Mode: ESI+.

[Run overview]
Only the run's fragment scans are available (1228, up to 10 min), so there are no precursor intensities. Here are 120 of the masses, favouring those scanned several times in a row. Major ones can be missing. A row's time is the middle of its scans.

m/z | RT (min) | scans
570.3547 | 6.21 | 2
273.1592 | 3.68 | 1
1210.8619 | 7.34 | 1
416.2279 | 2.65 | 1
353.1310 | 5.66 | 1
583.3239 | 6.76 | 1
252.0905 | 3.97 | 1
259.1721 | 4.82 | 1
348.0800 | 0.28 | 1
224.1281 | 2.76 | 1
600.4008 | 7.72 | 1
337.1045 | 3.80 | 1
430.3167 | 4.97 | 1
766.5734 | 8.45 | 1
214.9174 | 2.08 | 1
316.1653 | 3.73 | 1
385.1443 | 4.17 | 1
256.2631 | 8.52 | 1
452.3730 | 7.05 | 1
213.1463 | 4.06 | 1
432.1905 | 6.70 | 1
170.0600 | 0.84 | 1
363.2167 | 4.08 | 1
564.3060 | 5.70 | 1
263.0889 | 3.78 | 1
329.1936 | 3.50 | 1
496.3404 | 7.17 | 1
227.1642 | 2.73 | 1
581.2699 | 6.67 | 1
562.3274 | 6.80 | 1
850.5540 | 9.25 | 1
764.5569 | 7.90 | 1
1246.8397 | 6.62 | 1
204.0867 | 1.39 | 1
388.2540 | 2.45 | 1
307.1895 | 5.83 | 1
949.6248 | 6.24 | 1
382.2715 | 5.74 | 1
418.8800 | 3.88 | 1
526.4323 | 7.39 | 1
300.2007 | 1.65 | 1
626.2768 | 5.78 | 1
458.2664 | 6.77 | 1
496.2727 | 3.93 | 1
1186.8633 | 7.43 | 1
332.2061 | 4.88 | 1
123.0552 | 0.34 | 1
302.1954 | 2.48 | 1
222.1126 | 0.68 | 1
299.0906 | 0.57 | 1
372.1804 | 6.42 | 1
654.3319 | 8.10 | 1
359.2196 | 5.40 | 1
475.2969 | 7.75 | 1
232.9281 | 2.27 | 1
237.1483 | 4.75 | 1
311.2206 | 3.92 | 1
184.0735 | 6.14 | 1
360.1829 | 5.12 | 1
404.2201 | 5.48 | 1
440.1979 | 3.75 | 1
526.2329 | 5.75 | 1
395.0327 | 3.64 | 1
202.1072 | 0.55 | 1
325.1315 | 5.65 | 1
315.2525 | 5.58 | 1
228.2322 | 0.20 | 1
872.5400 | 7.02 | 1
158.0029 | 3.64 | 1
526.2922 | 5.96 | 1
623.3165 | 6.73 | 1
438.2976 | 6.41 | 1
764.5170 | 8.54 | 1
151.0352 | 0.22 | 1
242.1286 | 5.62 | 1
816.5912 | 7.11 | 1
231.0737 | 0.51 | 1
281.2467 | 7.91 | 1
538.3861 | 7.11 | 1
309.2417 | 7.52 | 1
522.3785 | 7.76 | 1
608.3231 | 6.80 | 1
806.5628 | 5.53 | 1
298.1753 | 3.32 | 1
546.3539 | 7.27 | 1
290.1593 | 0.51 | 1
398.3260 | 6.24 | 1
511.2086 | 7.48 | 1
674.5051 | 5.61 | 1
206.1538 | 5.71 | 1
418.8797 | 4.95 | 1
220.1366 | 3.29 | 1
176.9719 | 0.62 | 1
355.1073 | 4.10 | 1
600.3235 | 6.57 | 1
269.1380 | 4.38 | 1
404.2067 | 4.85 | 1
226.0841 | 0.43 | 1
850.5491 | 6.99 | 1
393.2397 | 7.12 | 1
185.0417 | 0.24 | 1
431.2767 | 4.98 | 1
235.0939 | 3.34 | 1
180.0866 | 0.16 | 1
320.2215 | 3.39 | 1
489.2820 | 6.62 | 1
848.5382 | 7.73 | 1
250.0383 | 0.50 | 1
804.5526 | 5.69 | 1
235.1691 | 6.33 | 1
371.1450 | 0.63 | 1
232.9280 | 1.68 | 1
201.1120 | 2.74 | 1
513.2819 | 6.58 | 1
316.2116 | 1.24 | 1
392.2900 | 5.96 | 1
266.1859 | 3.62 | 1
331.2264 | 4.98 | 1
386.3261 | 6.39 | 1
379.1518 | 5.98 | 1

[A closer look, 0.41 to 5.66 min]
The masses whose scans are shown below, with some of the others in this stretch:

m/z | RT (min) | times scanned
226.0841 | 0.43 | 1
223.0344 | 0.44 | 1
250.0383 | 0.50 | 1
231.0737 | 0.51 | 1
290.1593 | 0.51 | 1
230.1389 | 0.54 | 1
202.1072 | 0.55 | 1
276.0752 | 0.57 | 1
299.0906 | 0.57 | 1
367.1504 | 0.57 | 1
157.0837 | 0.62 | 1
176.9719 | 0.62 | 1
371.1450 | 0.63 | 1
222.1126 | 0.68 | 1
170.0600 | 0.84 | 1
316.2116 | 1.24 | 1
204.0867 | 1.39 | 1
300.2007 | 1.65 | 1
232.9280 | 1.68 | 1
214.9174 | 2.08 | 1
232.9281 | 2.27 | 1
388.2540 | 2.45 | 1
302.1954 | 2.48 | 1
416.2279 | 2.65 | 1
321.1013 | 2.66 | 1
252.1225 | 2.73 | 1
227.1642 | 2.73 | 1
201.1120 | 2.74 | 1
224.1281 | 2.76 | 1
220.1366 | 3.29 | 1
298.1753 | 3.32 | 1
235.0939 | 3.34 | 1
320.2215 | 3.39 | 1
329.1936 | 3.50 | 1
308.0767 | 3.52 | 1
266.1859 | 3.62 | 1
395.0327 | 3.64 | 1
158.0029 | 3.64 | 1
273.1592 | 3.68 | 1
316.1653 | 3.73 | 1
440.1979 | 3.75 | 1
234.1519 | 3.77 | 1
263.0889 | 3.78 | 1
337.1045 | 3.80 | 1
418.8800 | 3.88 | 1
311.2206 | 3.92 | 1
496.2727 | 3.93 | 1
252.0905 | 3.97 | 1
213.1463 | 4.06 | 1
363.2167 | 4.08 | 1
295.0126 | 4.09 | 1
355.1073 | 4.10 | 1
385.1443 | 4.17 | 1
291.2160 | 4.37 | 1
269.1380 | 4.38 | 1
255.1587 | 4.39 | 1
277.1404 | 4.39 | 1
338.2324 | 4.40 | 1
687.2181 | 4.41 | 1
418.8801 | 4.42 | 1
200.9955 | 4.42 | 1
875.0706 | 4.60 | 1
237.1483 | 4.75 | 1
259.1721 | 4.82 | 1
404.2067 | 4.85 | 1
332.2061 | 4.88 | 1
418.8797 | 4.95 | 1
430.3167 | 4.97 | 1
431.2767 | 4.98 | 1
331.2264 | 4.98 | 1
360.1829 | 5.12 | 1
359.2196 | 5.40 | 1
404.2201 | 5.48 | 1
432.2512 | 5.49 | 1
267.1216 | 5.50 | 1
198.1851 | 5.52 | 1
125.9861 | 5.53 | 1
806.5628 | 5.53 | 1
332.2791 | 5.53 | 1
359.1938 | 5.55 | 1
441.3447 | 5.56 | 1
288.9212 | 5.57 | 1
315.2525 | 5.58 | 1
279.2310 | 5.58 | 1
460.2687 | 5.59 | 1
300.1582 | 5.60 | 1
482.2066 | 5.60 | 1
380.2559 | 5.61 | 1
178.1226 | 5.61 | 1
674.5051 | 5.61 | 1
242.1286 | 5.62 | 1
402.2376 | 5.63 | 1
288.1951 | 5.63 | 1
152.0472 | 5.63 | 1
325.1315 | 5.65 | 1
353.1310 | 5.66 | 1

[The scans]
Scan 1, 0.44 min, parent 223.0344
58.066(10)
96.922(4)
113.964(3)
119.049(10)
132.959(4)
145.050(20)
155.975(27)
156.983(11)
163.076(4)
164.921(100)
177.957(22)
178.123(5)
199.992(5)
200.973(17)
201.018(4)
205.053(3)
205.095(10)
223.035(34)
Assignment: Fragments with one fitting formula: 145.050 C6H9O4+. Formula: undetermined. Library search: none.

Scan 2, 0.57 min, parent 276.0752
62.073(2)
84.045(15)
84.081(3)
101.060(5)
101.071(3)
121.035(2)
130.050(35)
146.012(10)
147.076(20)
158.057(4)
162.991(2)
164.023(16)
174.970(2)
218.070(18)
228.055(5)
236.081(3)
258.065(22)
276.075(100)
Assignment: Mass differences fit H2O to 258.065. Fragments with one fitting formula: 147.076 C5H11N2O3+, 130.050 C5H8NO3+, 101.071 C4H9N2O+, 101.060 C5H9O2+, 84.081 C5H10N+, 84.045 C4H6NO+. Commonly read as 84.045 (glutamate or glutamine fragment), though other structures fit. Formula: undetermined. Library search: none.

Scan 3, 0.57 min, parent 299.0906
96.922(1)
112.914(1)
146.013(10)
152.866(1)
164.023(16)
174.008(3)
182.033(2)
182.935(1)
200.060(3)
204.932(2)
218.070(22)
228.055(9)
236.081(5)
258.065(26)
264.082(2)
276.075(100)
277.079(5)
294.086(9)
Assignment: Likely metal adduct ion. (p = 0.68)

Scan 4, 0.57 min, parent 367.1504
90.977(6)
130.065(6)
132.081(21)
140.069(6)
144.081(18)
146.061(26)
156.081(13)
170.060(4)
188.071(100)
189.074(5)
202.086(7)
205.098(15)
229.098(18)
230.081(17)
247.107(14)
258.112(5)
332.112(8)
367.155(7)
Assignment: Likely formula C17H22N2O7 ([M+H]+, ion C17H23N2O7+). (p = 1.00).
Chance of each structure for C17H22N2O7 [M+H]+: Tryptophan 2-C-mannoside, NC(Cc1c(C2OC(CO)C(O)C(O)C2O)[nH]c2ccccc12)C(=O)O 0.11; 1-beta-D-Glucopyranosyl-L-tryptophan, NC(Cc1cn(C2OC(CO)C(O)C(O)C2O)c2ccccc12)C(=O)O 0.06; not listed 0.83
Peak assignments: 130.065 = C9H8N+; 132.081 = C9H10N+; 144.081 = C10H10N+; 146.061 = C9H8NO+; 156.081 = C11H10N+; 170.060 = C11H8NO+ (loss of C6H15NO6); 188.071 = C11H10NO2+ (loss of C6H13NO5); 202.086 = C12H12NO2+ (loss of C5H11NO5); 205.098 = C11H13N2O2+ (loss of C6H10O5); 229.098 = C13H13N2O2+ (loss of C4H10O5); 230.081 = C13H12NO3+ (loss of C4H11NO4); 247.107 = C13H15N2O3+ (loss of C4H8O4); 258.112 = C15H16NO3+ (loss of C2H7NO4); 332.112 = C17H18NO6+ (loss of H2O + NH3)

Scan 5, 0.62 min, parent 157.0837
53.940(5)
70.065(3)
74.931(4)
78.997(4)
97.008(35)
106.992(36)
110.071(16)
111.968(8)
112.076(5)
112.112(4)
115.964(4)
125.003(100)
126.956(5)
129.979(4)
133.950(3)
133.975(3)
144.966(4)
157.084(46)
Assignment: Best ion formula, uncertain: C6H14NaO3+. This spectrum alone may not be enough to confirm it. Much of the strong signal is not assigned to this ion.

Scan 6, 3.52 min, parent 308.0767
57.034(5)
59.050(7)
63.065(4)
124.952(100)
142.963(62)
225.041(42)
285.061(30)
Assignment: Fragments with one fitting formula: 59.050 C3H7O+, 57.034 C3H5O+. Formula: undetermined. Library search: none.

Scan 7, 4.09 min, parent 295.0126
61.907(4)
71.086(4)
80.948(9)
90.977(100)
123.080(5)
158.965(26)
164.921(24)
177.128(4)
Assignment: Likely inorganic or metal-containing ion. (p = 0.80)

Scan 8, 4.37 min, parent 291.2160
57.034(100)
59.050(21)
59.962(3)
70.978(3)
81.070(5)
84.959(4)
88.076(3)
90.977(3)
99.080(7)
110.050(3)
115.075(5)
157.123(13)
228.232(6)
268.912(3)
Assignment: Likely formula C15H30O5 ([M+H]+, ion C15H31O5+). (p = 0.90). Class: Organooxygen compounds.
Chance of each structure: C=CCOCC(C)OCC(C)OCC(C)OCC(C)O as [M+H]+ 0.34; 2-[2-[2-(2-prop-2-enoxypropoxy)propoxy]propoxy]propan-1-ol, C=CCOC(C)COC(C)COC(C)COC(C)CO as [M+H]+ 0.12; PPG (5), CC(O)COC(C)COC(C)COC(C)COC(C)CO as [M+H-H2O]+ 0.07; not listed 0.47
Peak assignments: 57.034 = C3H5O+; 59.050 = C3H7O+; 81.070 = C6H9+; 99.080 = C6H11O+ (loss of C9H20O4); 115.075 = C6H11O2+ (loss of C9H20O3); 157.123 = C9H17O2+ (loss of C6H14O3)

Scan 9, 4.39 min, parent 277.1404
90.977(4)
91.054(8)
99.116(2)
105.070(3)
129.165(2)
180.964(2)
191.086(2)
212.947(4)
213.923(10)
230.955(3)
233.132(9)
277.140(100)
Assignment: The ion is C14H22NaO4+. This ion alone may not settle the call.

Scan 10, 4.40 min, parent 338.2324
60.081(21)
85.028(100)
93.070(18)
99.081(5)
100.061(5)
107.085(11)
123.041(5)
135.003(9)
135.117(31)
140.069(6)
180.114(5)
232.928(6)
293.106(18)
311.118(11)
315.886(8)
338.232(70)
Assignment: A weak lead: CAR 12:3, C19H31NO4, [M+H]+. (p = 0.53).
Peak assignments: 60.081 = C3H10N+; 85.028 = C4H5O2+; 93.070 = C7H9+; 99.081 = C6H11O+; 107.085 = C8H11+; 135.117 = C10H15+; 338.232 = C19H32NO4+ (precursor)

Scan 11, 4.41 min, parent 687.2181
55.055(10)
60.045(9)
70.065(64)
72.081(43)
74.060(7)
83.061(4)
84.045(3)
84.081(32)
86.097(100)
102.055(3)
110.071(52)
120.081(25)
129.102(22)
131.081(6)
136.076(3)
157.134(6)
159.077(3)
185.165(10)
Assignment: Fragments with one fitting formula: 157.134 C8H17N2O+, 131.081 C5H11N2O2+, 129.102 C6H13N2O+, 120.081 C8H10N+, 110.071 C5H8N3+, 86.097 C5H12N+, 84.081 C5H10N+, 74.060 C3H8NO+, 72.081 C4H10N+, 70.065 C4H8N+, 60.045 C2H6NO+, 55.055 C4H7+. Commonly read as 120.081 (phenylalanine immonium), 110.071 (histidine immonium), 86.097 (leucine or isoleucine immonium), though other structures fit. Formula: undetermined. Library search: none.

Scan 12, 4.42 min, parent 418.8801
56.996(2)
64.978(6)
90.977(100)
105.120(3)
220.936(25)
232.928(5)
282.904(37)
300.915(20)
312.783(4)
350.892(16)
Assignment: Likely inorganic or metal-containing ion. (p = 0.80)

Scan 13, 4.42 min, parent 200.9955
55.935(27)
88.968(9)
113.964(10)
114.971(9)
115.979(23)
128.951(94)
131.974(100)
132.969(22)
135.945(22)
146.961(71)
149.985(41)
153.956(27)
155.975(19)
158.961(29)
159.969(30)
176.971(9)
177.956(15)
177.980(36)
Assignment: Likely inorganic or metal-containing ion. (p = 0.80)

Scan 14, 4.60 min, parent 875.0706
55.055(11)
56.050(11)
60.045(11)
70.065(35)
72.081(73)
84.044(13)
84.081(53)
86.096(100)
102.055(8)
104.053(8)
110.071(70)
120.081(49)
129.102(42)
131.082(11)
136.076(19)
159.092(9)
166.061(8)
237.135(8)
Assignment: Fragments with one fitting formula: 159.092 C10H11N2+, 136.076 C8H10NO+, 131.082 C5H11N2O2+, 129.102 C6H13N2O+, 120.081 C8H10N+, 110.071 C5H8N3+, 102.055 C4H8NO2+, 86.096 C5H12N+, 84.081 C5H10N+, 84.044 C4H6NO+, 72.081 C4H10N+, 70.065 C4H8N+, 60.045 C2H6NO+, 56.050 C3H6N+, 55.055 C4H7+. Commonly read as 136.076 (tyrosine immonium), 120.081 (phenylalanine immonium), 110.071 (histidine immonium), though other structures fit. Formula: undetermined. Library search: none.

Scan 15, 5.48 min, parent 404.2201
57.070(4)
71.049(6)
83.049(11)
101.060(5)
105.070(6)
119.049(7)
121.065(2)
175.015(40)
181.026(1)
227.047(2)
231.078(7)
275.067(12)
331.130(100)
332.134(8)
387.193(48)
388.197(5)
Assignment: Likely metal adduct ion. (p = 0.57)

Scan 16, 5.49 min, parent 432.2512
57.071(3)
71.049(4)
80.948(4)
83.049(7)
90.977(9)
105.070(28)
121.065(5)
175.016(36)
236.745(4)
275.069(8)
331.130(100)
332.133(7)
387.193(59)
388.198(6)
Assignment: Mass differences fit C2H7N to 387.193. Fragments with one fitting formula: 105.070 C8H9+, 83.049 C5H7O+. Tentative formulas, best first: C21H39NO6P+ 0.46. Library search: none.

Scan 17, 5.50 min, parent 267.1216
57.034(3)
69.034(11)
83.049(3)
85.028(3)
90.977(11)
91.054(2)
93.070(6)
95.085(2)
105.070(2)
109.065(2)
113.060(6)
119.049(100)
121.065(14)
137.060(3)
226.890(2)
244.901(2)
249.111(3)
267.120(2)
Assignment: Mass differences fit C6H10O4 to 121.065. Tentative formulas, best first: C14H19O5+ 0.79. If C14H19O5+: assigned ions: 121.065 C8H9O+, 119.049 C8H7O+, 113.060 C6H9O2+, 93.070 C7H9+, 69.034 C4H5O+. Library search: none. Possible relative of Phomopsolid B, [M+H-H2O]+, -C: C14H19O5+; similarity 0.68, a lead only.

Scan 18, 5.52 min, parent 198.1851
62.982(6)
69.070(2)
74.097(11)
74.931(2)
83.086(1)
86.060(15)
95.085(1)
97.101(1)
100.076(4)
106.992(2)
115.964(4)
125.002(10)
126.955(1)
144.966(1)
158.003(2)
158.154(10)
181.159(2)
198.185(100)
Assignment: Likely formula C12H23NO ([M+H]+, ion C12H24NO+). (p = 0.82).
Peak assignments: 69.070 = C5H9+ (loss of C7H15NO); 74.097 = C4H12N+ (loss of C8H12O); 83.086 = C6H11+ (loss of C6H13NO); 86.060 = C4H8NO+ (loss of C8H16); 95.085 = C7H11+ (loss of C5H13NO); 97.101 = C7H13+ (loss of C5H11NO); 100.076 = C5H10NO+ (loss of C7H14); 158.154 = C9H20NO+ (loss of C3H4); 181.159 = C12H21O+ (loss of NH3); 198.185 = C12H24NO+ (precursor)

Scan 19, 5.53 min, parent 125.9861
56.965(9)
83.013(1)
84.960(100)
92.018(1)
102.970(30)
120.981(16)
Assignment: Probably not a sample metabolite as such: calcium adduct ion, CaC3H4NO2+. (p = 0.65)

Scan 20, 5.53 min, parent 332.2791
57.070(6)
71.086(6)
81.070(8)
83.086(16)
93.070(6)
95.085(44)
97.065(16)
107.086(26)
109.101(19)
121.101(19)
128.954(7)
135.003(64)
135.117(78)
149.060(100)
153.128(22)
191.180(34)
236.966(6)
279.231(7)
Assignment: Best ion formula, uncertain: C18H38NO4+. (p = 0.59).
Chance of each structure for C18H34O4 [M+NH4]+: CC(C)CC(C)(C#CC(C)(CC(C)C)OCCO)OCCO 0.20; not listed 0.80
Peak assignments: 57.070 = C4H9+; 71.086 = C5H11+; 81.070 = C6H9+; 83.086 = C6H11+; 93.070 = C7H9+; 95.085 = C7H11+; 97.065 = C6H9O+; 107.086 = C8H11+; 109.101 = C8H13+; 121.101 = C9H13+; 135.117 = C10H15+; 153.128 = C10H17O+; 279.231 = C18H31O2+ (loss of 2 H2O + NH3)

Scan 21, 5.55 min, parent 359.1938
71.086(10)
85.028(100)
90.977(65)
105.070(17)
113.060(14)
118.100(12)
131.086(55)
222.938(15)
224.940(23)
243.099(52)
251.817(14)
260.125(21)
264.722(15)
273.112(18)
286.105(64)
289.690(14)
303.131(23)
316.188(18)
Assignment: Mass differences fit HNCO to 316.188, C4H8 to 303.131. Fragments with one fitting formula: 131.086 C10H11+, 113.060 C6H9O2+, 105.070 C8H9+, 85.028 C4H5O2+. Formula: undetermined. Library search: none.

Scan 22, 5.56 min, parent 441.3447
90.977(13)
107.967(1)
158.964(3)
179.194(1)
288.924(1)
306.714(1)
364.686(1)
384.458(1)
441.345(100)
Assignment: The ion is C26H46N2NaO2+. This ion alone may not settle the call.

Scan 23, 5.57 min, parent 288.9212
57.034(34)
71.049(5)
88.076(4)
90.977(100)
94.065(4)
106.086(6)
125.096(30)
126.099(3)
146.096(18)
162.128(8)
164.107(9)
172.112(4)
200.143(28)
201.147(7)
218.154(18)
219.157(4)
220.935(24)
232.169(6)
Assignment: Likely inorganic or metal-containing ion. This scan alone may not settle the call. (p = 0.73)

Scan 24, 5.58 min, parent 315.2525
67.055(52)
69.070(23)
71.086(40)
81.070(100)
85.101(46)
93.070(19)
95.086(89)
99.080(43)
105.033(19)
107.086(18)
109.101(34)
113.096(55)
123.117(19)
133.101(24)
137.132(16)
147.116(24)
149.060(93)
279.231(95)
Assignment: FA 18:1;O2, C18H34O4, [M+H]+ (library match).
Peak assignments: 67.055 = C5H7+; 69.070 = C5H9+; 71.086 = C5H11+; 81.070 = C6H9+; 85.101 = C6H13+; 93.070 = C7H9+; 95.086 = C7H11+; 99.080 = C6H11O+; 105.033 = C7H5O+; 107.086 = C8H11+; 109.101 = C8H13+; 113.096 = C7H13O+; 123.117 = C9H15+ (loss of C9H20O4); 133.101 = C10H13+; 137.132 = C10H17+ (loss of C8H18O4); 147.116 = C11H15+; 279.231 = C18H31O2+ (loss of 2 H2O)

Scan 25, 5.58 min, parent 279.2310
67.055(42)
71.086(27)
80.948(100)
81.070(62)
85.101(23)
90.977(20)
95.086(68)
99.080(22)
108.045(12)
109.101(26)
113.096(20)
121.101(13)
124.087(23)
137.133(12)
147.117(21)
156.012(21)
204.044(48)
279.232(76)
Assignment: Elutes with scan 24, and the two masses fit one molecule, C18H34O4, as [M+H]+ there and [M+H-2H2O]+ here. The ion is then C18H31O2+.
Peak assignments: 67.055 = C5H7+; 71.086 = C5H11+; 81.070 = C6H9+ (loss of C12H22O2); 85.101 = C6H13+ (loss of C12H18O2); 95.086 = C7H11+ (loss of C11H20O2); 99.080 = C6H11O+ (loss of C12H20O); 109.101 = C8H13+ (loss of C10H18O2); 113.096 = C7H13O+ (loss of C11H18O); 121.101 = C9H13+ (loss of C9H18O2); 137.133 = C10H17+ (loss of C8H14O2); 147.117 = C11H15+ (loss of C7H16O2); 279.232 = C18H31O2+ (precursor)

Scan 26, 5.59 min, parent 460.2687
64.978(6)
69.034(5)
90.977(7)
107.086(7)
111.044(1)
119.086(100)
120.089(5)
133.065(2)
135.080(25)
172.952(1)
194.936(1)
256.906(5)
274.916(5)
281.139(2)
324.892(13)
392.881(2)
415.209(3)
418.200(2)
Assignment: Best ion formula, uncertain: C26H38NO6+. This scan alone may not settle the call. (p = 0.71).
Peak assignments: 69.034 = C4H5O+; 107.086 = C8H11+; 119.086 = C9H11+; 135.080 = C9H11O+

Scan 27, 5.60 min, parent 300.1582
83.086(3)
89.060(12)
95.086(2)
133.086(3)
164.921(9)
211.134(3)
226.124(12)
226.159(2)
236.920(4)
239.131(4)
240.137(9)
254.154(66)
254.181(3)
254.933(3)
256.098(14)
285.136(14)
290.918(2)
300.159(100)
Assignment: Mass differences fit CH2O2 to 254.154, C2H4O2 to 240.137. Tentative formulas, best first: C18H22NO3+ 0.64. Top candidate: [M+H]+ of C18H21NO3. If C18H22NO3+: fragment formulas: 256.098 C15H14NO3+, 254.154 C17H20NO+, 83.086 C6H11+. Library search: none.

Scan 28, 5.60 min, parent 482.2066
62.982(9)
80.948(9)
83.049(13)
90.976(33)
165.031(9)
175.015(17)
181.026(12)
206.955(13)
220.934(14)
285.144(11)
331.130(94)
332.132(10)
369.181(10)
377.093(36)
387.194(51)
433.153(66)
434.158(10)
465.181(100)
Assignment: Best ion formula, uncertain: C20H38NO8P2+.

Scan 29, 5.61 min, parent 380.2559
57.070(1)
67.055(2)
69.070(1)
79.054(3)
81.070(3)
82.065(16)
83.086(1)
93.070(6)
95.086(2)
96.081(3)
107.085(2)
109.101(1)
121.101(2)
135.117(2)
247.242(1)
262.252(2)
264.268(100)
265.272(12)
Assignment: Lipid SPBP 18:1;O2 (C18H38NO5P, [M+H]+), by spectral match. Only the carbons, unsaturation and extra oxygens of the chain are known.
Peak assignments: 57.070 = C4H9+; 67.055 = C5H7+; 69.070 = C5H9+; 79.054 = C6H7+; 81.070 = C6H9+; 82.065 = C5H8N+; 83.086 = C6H11+; 93.070 = C7H9+; 95.086 = C7H11+; 96.081 = C6H10N+; 107.085 = C8H11+; 109.101 = C8H13+; 121.101 = C9H13+; 135.117 = C10H15+

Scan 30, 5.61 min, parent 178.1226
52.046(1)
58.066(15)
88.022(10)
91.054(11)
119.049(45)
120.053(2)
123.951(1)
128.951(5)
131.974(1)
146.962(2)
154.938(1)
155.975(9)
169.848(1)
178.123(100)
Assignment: The ion is C11H16NO+. This scan alone may not settle the call. (p = 0.98).
Chance of each structure for C11H16NO [M]+: trimethyl(phenacyl)azanium, C[N+](C)(C)CC(=O)c1ccccc1 0.20; (3-formylphenyl)methyl-trimethylazanium, C[N+](C)(C)Cc1cccc(C=O)c1 0.16; (2-formylphenyl)methyl-trimethylazanium, C[N+](C)(C)Cc1ccccc1C=O 0.15; (4-formylphenyl)methyl-trimethylazanium, C[N+](C)(C)Cc1ccc(C=O)cc1 0.03; not listed 0.46
Peak assignments: 58.066 = C3H8N+ (loss of C8H8O); 91.054 = C7H7+ (loss of C4H9NO); 119.049 = C8H7O+ (loss of C3H9N); 178.123 = C11H16NO+ (precursor)

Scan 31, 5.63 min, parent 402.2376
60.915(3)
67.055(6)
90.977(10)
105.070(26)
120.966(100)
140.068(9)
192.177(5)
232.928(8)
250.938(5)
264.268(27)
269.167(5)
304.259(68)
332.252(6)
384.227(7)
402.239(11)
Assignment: Comes out with scan 29, and the two masses fit one molecule, C18H38NO5P, as [M+H]+ there and [M+Na]+ here. The ion is then C18H38NNaO5P+.

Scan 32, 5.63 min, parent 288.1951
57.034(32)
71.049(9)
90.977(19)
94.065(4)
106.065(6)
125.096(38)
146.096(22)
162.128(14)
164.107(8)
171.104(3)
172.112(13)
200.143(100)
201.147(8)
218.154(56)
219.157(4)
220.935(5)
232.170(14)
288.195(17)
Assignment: Best ion formula, uncertain: C18H26NO2+. This scan alone may not settle the call. (p = 0.71).
Peak assignments: 57.034 = C3H5O+; 71.049 = C4H7O+; 106.065 = C7H8N+ (loss of C11H18O2); 125.096 = C8H13O+ (loss of C10H13NO); 146.096 = C10H12N+ (loss of C8H14O2); 162.128 = C11H16N+ (loss of C7H10O2); 164.107 = C10H14NO+ (loss of C8H12O); 172.112 = C12H14N+ (loss of C6H12O2); 200.143 = C14H18N+ (loss of C4H8O2); 218.154 = C14H20NO+ (loss of C4H6O); 232.170 = C15H22NO+ (loss of C3H4O); 288.195 = C18H26NO2+ (precursor)

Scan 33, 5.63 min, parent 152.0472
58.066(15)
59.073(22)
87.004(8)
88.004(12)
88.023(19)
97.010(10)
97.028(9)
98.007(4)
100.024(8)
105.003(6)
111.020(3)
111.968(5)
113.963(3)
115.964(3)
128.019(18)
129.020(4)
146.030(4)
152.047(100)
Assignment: Fragments with one fitting formula: 97.028 C5H5O2+, 58.066 C3H8N+. Formula: undetermined. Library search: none.

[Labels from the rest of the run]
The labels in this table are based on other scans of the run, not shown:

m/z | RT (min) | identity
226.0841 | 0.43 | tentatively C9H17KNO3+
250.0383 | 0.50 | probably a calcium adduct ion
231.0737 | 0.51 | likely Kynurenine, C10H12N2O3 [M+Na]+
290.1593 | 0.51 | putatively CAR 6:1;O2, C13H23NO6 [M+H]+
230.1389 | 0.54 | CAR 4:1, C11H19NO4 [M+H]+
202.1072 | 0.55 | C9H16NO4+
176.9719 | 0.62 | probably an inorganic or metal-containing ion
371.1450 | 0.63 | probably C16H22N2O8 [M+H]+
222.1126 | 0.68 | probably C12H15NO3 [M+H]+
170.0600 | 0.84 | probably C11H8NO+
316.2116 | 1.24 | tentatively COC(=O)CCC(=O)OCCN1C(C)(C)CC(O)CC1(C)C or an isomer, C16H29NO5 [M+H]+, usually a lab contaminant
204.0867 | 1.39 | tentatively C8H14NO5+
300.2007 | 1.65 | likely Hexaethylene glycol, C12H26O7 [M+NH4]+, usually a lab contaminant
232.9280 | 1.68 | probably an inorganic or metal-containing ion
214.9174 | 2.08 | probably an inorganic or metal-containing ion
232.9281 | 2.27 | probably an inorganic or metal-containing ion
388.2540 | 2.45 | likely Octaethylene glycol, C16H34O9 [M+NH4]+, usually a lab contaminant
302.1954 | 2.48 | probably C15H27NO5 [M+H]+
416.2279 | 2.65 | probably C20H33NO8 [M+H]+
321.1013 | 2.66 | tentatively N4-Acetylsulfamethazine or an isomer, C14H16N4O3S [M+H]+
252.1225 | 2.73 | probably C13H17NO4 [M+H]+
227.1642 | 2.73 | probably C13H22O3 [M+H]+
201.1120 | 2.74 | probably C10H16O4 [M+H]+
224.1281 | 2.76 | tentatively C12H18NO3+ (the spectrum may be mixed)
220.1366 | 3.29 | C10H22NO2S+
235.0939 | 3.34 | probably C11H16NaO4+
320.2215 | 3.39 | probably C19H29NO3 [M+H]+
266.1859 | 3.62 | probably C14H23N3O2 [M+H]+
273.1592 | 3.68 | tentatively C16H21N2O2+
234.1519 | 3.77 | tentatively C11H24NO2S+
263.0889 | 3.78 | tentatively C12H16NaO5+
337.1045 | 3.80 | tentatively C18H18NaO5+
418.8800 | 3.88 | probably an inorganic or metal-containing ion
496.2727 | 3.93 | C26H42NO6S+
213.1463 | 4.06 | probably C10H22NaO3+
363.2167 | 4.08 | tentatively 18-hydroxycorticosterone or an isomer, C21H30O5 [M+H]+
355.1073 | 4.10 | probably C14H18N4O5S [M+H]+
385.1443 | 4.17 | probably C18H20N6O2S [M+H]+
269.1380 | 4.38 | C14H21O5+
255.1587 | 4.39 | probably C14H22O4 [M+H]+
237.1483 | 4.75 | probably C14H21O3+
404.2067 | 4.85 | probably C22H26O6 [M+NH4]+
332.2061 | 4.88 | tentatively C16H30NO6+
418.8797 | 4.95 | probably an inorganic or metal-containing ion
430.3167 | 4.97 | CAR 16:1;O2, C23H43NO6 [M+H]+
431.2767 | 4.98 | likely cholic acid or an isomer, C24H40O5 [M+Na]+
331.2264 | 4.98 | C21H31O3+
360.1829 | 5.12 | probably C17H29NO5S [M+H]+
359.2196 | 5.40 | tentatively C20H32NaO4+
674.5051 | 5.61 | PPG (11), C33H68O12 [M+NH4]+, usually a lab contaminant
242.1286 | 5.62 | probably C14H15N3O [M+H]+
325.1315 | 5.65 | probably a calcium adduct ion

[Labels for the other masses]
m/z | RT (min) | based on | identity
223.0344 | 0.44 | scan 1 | unknown
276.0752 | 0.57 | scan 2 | unknown
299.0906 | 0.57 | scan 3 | probably a metal adduct ion
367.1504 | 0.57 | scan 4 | probably C17H22N2O7 [M+H]+
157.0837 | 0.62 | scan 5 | tentatively C6H14NaO3+ (the spectrum may be mixed)
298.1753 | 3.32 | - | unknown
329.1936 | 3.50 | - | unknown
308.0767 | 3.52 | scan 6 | unknown
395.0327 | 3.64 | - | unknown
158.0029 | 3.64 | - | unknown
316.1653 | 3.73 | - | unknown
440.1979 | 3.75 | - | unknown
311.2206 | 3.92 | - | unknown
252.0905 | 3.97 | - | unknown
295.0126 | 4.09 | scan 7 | probably an inorganic or metal-containing ion
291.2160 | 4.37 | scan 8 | probably C15H30O5 [M+H]+
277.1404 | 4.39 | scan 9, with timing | probably [M+Na]+ of the molecule that gives 255.1587 (C14H22O4)
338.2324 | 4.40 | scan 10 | tentatively CAR 12:3, C19H31NO4 [M+H]+
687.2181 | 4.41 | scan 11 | unknown
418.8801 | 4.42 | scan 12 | probably an inorganic or metal-containing ion
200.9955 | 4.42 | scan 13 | probably an inorganic or metal-containing ion
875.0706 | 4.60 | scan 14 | unknown
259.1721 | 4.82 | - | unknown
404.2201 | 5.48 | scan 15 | probably a metal adduct ion
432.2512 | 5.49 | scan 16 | unknown
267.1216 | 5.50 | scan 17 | unknown
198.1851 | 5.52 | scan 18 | probably C12H23NO [M+H]+
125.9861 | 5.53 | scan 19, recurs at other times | probably a calcium adduct ion (perhaps background, or a peak's tail)
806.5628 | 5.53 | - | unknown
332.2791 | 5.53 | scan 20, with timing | probably [M+NH4]+ of the molecule that gives 315.2525 (putatively FA 18:1;O2)
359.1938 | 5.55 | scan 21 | unknown
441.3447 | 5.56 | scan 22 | probably C26H46N2NaO2+
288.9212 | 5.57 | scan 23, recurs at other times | probably an inorganic or metal-containing ion (perhaps background, or a peak's tail)
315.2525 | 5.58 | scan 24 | putatively FA 18:1;O2, C18H34O4 [M+H]+
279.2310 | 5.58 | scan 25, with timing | probably [M+H-2H2O]+ of the molecule that gives 315.2525 (putatively FA 18:1;O2)
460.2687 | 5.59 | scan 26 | tentatively C26H38NO6+
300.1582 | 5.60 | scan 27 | unknown
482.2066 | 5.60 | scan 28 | tentatively C20H38NO8P2+
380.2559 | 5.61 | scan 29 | putatively SPBP 18:1;O2, C18H38NO5P [M+H]+
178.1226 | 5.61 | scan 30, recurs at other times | probably C11H16NO+ (perhaps background, or a peak's tail)
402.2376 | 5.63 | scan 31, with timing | probably [M+Na]+ of the molecule that gives 380.2559 (putatively SPBP 18:1;O2)
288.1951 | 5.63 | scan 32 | tentatively C18H26NO2+
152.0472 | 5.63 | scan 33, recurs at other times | unknown (perhaps background, or a peak's tail)
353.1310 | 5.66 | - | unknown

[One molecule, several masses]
- At 4.39 min, 2 masses probably come from one molecule, C14H22O4: 255.1587 [M+H]+ and 277.1404 [M+Na]+.
- At 5.58 min, 3 masses probably come from one molecule, putatively FA 18:1;O2 (C18H34O4): 315.2525 [M+H]+, 332.2791 [M+NH4]+ and 279.2310 [M+H-2H2O]+.
- At 5.61 min, 2 masses probably come from one molecule, putatively SPBP 18:1;O2 (C18H38NO5P): 380.2559 [M+H]+ and 402.2376 [M+Na]+.